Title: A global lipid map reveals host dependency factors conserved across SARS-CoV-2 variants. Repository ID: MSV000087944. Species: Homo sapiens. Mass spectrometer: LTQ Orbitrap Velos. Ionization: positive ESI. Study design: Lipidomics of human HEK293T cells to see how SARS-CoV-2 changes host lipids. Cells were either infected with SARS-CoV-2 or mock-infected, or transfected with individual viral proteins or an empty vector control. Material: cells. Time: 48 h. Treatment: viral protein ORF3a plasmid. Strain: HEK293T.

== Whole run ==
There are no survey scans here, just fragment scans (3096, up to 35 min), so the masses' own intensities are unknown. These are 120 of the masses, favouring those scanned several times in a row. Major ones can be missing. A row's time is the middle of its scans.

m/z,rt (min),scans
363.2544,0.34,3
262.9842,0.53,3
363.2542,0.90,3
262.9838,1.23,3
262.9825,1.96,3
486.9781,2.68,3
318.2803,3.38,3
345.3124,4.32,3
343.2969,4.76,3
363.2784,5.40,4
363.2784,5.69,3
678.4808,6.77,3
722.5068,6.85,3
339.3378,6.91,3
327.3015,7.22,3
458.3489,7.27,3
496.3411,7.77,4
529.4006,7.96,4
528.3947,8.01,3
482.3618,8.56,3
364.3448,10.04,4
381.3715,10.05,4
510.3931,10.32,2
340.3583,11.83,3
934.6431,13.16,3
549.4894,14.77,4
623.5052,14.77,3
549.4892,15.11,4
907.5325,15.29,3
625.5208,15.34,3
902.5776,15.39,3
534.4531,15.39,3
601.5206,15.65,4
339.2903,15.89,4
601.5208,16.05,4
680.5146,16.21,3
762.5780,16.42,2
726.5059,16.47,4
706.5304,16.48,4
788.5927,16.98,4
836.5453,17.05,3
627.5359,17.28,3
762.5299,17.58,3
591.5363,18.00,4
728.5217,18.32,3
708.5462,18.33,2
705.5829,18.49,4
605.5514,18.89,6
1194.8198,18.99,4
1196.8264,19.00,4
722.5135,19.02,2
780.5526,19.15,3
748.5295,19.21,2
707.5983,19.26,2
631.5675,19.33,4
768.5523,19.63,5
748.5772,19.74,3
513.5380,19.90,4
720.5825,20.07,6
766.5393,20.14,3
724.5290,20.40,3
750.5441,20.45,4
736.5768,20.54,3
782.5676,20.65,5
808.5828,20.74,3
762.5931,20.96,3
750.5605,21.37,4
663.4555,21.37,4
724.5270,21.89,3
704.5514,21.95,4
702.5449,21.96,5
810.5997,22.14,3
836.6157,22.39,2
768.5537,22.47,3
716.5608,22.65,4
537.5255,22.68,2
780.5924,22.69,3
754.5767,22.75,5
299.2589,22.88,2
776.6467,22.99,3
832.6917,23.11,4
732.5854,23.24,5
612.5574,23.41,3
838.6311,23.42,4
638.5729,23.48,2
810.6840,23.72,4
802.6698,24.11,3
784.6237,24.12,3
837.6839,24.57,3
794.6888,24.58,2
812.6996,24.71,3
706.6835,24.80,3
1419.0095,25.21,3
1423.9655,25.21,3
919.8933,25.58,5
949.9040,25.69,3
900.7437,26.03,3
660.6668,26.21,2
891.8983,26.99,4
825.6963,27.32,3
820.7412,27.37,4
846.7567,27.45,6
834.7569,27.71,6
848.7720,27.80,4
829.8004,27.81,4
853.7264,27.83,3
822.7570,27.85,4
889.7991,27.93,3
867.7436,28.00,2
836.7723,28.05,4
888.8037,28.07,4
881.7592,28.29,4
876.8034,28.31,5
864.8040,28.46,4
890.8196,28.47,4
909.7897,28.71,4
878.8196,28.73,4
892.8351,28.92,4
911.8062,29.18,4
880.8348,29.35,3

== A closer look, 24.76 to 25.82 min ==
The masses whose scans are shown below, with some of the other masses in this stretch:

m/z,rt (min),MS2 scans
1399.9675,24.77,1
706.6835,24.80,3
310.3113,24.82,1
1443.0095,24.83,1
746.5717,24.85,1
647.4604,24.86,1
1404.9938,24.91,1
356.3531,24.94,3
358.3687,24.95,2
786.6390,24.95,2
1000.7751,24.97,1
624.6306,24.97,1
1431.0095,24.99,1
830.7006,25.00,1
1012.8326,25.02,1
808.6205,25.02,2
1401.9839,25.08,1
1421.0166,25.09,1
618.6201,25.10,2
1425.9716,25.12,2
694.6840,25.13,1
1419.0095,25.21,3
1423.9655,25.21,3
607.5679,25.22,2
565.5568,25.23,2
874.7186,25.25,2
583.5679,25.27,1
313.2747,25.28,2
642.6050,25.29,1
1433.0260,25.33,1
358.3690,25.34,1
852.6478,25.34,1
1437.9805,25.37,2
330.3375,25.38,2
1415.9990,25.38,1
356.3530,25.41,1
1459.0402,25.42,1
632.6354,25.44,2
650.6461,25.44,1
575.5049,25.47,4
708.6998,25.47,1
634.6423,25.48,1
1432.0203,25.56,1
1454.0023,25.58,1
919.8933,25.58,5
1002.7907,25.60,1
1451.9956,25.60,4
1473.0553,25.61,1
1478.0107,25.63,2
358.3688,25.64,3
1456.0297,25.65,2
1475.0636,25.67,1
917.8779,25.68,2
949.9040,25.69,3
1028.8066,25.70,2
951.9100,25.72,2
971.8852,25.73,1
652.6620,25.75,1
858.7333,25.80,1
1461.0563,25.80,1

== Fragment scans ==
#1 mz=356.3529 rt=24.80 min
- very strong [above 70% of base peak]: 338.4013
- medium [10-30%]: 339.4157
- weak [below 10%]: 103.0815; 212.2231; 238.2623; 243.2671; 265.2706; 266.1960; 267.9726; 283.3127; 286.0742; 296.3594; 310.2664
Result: Best ion formula, uncertain: C22H46NO2+. Much of the strong signal is not assigned to this ion.

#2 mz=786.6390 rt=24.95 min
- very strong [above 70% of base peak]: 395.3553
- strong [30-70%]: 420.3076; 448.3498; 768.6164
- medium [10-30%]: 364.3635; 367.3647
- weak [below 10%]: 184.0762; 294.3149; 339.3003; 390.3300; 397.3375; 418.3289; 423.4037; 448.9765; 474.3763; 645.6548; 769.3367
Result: Ion formula C45H89NO7P+; adduct and structure open.

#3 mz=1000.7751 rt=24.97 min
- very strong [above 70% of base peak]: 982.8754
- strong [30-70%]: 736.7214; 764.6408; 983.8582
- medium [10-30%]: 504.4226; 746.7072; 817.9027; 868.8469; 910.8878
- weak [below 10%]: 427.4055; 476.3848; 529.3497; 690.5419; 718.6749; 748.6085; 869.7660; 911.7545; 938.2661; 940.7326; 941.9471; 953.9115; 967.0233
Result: Best ion formula, uncertain: C60H107NO8P+. A better scan would help confirm this.

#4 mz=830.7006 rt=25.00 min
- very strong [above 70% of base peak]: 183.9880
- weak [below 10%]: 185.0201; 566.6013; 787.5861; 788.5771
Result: Best ion formula, uncertain: C48H97NO7P+. A better scan would help confirm this.

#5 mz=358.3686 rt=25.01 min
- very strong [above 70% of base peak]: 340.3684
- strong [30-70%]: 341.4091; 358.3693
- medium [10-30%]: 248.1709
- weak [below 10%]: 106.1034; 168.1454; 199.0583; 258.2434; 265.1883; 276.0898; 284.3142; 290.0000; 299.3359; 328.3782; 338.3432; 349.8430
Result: Best ion formula, uncertain: C22H48NO2+. A better scan would help confirm this. Much of the strong signal is not assigned to this ion.

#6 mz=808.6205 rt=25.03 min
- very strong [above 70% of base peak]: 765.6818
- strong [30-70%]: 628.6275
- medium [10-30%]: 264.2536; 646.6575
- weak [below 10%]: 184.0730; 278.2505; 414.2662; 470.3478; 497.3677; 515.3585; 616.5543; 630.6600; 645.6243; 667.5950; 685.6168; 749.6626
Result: Best ion formula, uncertain: C47H87NO7P+. A better scan would help confirm this. Much of the strong signal is not assigned to this ion.

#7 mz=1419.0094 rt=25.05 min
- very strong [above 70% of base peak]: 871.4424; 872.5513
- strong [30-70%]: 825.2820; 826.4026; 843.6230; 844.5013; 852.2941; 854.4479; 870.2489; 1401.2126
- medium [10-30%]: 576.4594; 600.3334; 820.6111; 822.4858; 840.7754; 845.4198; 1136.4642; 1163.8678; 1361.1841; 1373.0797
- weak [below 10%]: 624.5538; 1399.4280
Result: Best ion formula, uncertain: C77H146NO17P2+. Much of the strong signal is not assigned to this ion.

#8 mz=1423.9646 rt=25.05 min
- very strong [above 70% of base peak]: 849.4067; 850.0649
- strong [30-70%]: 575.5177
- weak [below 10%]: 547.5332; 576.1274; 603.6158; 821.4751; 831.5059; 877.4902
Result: Best ion formula, uncertain: C77H142NaO17P2+. A better scan would help confirm this. Much of the strong signal is not assigned to this ion.

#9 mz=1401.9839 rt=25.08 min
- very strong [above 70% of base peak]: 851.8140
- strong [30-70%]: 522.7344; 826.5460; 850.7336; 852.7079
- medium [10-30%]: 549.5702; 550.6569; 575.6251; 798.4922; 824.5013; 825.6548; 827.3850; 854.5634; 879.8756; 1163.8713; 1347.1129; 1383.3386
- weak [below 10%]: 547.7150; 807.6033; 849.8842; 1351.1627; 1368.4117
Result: Best ion formula, uncertain: C77H143O17P2+. This ion alone may not settle the call. Much of the strong signal is not assigned to this ion.

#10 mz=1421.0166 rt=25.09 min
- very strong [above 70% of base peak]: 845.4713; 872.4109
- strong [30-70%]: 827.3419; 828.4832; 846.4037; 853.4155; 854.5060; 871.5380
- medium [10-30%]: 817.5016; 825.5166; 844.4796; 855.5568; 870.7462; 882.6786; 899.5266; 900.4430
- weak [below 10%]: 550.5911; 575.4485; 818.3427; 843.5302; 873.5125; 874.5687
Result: Best ion formula, uncertain: C77H146NO17P2+. What was isolated is the M+2 isotope of that ion.

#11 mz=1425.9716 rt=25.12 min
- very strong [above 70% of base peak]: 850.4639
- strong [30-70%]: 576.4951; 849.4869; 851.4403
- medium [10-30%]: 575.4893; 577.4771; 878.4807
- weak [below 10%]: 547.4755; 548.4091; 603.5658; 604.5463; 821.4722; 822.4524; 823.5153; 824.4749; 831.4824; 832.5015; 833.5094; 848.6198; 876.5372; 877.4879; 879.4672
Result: Best ion formula, uncertain: C77H142NaO17P2+. What was isolated is the M+2 isotope of that ion.

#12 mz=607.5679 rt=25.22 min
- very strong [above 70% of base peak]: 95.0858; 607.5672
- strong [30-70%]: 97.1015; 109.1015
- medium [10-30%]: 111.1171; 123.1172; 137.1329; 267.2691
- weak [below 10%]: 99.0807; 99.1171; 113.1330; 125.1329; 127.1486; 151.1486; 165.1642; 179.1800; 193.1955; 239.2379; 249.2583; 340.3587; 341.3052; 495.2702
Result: Ion formula C39H75O4+; adduct and structure open. (p = 1.00)

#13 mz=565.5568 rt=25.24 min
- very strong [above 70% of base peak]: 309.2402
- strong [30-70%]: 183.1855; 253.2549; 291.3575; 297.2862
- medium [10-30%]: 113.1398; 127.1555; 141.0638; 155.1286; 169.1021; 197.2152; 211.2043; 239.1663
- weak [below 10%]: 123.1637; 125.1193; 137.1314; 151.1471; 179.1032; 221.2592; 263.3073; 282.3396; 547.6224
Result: Best ion formula, uncertain: C37H73O3+. This ion alone may not settle the call. Much of the strong signal is not assigned to this ion.

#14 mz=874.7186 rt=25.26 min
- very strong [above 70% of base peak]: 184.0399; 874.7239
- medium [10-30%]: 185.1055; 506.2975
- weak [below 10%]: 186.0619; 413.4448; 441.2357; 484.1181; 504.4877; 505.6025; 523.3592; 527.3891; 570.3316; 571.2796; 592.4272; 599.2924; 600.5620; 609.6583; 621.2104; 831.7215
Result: Tentatively the lipid PC 42:1 (C50H98NO8P, [M+H]+). What was isolated is the M+2 isotope of that ion. (p = 0.56)

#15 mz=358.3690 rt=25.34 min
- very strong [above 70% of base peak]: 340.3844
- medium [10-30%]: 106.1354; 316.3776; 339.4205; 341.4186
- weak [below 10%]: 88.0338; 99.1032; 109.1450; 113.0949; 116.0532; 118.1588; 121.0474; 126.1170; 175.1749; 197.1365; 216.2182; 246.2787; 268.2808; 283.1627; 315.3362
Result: Best ion formula, uncertain: C22H48NO2+. Much of the strong signal is not assigned to this ion.

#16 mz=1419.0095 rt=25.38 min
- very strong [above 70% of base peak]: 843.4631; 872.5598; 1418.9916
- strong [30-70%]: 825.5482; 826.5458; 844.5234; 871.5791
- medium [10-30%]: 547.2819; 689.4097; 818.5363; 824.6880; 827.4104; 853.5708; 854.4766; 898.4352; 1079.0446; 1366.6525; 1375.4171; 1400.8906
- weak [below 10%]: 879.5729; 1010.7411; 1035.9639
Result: Best ion formula, uncertain: C77H146NO17P2+. A better scan would help confirm this. Much of the strong signal is not assigned to this ion.

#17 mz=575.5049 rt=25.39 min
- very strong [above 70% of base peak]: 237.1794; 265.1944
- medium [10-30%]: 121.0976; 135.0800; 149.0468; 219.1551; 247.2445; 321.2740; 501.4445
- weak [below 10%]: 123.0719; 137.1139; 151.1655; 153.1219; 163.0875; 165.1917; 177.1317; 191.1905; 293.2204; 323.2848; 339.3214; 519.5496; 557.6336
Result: Best ion formula, uncertain: C37H67O4+. Much of the strong signal is not assigned to this ion.

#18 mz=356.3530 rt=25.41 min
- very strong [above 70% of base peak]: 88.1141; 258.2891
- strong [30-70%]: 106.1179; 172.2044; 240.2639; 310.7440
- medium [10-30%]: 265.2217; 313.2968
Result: Ion formula C22H46NO2+; adduct and structure open. Much of the strong signal is not assigned to this ion.

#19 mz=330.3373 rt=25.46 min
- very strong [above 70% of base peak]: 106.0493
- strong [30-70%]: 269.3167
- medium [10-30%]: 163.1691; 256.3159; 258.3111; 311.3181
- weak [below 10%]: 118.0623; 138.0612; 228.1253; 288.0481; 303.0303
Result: Best ion formula, uncertain: C20H44NO2+. Much of the strong signal is not assigned to this ion.

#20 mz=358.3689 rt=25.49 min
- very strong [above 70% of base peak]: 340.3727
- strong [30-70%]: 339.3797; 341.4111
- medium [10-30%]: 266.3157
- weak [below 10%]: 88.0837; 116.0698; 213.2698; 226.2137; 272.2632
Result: Best ion formula, uncertain: C22H48NO2+.

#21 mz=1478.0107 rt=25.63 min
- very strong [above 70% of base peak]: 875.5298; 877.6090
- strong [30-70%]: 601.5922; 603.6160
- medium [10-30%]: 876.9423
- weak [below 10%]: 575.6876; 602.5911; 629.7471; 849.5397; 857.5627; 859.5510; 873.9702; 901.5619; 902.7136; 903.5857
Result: Best ion formula, uncertain: C81H148NaO17P2+. A better scan would help confirm this. Much of the strong signal is not assigned to this ion.

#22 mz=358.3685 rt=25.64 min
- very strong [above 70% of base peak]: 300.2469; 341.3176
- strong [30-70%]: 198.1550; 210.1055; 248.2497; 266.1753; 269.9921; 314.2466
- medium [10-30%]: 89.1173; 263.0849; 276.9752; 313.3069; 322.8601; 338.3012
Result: Best ion formula, uncertain: C22H48NO2+.

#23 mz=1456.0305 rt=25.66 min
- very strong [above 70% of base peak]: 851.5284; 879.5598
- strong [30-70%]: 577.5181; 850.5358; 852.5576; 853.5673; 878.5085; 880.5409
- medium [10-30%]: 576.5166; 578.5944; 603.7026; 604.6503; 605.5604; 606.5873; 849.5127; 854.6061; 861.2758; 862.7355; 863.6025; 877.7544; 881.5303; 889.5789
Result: Best ion formula, uncertain: C81H149O17P2+. This ion alone may not settle the call. Much of the strong signal is not assigned to this ion.

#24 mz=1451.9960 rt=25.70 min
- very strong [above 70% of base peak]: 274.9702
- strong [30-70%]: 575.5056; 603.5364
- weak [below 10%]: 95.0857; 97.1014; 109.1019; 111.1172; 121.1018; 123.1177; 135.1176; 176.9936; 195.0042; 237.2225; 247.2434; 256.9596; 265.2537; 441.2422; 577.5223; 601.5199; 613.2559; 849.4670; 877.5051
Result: Ion C79H146NaO17P2+, likely [M+Na]+ of C79H146O17P2; structure open. (p = 0.79) Likely class: Glycerophospholipids.

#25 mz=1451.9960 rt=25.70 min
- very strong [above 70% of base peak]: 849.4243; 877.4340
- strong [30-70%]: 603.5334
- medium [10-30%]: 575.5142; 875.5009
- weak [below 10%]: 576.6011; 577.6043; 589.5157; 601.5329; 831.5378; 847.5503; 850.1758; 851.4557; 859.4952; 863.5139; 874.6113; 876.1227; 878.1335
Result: Best ion formula, uncertain: C79H146NaO17P2+. A better scan would help confirm this. Much of the strong signal is not assigned to this ion.

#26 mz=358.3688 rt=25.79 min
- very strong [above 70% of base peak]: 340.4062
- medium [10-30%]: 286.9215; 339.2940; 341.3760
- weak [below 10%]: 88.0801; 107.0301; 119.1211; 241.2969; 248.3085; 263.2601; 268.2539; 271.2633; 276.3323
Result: Ion formula C22H48NO2+; adduct and structure open.

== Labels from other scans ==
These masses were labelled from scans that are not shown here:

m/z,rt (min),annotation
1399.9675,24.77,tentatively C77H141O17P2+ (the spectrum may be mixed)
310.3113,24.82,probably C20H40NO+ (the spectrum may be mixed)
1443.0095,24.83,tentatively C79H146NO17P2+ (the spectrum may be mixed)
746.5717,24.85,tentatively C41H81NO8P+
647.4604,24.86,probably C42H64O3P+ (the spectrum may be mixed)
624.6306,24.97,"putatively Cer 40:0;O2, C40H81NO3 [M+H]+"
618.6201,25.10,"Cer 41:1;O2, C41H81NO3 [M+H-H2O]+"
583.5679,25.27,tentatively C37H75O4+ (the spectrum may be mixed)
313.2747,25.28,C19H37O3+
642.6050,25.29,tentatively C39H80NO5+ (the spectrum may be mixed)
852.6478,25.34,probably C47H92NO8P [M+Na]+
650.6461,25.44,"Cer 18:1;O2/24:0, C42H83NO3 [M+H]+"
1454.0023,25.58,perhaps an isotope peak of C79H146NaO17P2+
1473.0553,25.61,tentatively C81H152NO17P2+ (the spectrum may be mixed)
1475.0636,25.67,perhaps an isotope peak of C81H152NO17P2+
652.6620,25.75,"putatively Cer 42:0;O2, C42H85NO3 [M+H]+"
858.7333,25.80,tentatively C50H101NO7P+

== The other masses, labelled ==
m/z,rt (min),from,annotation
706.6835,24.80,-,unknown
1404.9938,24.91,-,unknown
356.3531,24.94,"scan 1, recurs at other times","tentatively C22H46NO2+ (the spectrum may be mixed) (perhaps background, or a peak's tail)"
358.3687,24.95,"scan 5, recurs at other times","tentatively C22H48NO2+ (the spectrum may be mixed) (perhaps background, or a peak's tail)"
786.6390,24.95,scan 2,probably C45H89NO7P+
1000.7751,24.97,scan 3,tentatively C60H107NO8P+
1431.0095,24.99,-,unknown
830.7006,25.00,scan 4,tentatively C48H97NO7P+
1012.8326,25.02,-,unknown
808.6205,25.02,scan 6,tentatively C47H87NO7P+ (the spectrum may be mixed)
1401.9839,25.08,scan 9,tentatively C77H143O17P2+ (the spectrum may be mixed)
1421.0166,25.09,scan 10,perhaps an isotope peak of C77H146NO17P2+
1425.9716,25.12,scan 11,perhaps an isotope peak of C77H142NaO17P2+
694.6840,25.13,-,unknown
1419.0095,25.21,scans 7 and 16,tentatively C77H146NO17P2+ (the spectrum may be mixed)
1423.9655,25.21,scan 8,tentatively C77H142NaO17P2+ (the spectrum may be mixed)
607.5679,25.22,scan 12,C39H75O4+
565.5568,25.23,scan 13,tentatively C37H73O3+ (the spectrum may be mixed)
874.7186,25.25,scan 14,perhaps an isotope peak of C50H99NO8P+
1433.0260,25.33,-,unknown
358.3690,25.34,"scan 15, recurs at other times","tentatively C22H48NO2+ (the spectrum may be mixed) (perhaps background, or a peak's tail)"
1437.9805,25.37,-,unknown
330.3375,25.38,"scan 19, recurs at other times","tentatively C20H44NO2+ (the spectrum may be mixed) (perhaps background, or a peak's tail)"
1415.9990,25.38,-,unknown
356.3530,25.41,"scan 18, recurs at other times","probably C22H46NO2+ (the spectrum may be mixed) (perhaps background, or a peak's tail)"
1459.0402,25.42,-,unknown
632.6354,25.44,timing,probably [M+H-H2O]+ of the molecule that gives 650.6461 (Cer 18:1;O2/24:0)
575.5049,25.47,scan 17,tentatively C37H67O4+ (the spectrum may be mixed)
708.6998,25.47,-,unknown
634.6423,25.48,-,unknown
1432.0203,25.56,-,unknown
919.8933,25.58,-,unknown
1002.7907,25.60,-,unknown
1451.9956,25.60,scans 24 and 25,probably C79H146O17P2 [M+Na]+
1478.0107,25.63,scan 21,tentatively C81H148NaO17P2+ (the spectrum may be mixed)
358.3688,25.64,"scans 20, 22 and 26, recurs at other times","tentatively C22H48NO2+ (perhaps background, or a peak's tail)"
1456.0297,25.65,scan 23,tentatively C81H149O17P2+ (the spectrum may be mixed)
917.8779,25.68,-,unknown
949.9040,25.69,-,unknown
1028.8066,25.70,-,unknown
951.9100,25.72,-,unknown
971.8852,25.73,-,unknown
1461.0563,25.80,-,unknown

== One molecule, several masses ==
- At 25.44 min, 2 masses probably come from one molecule, Cer 18:1;O2/24:0 (C42H83NO3): 650.6461 [M+H]+ and 632.6354 [M+H-H2O]+.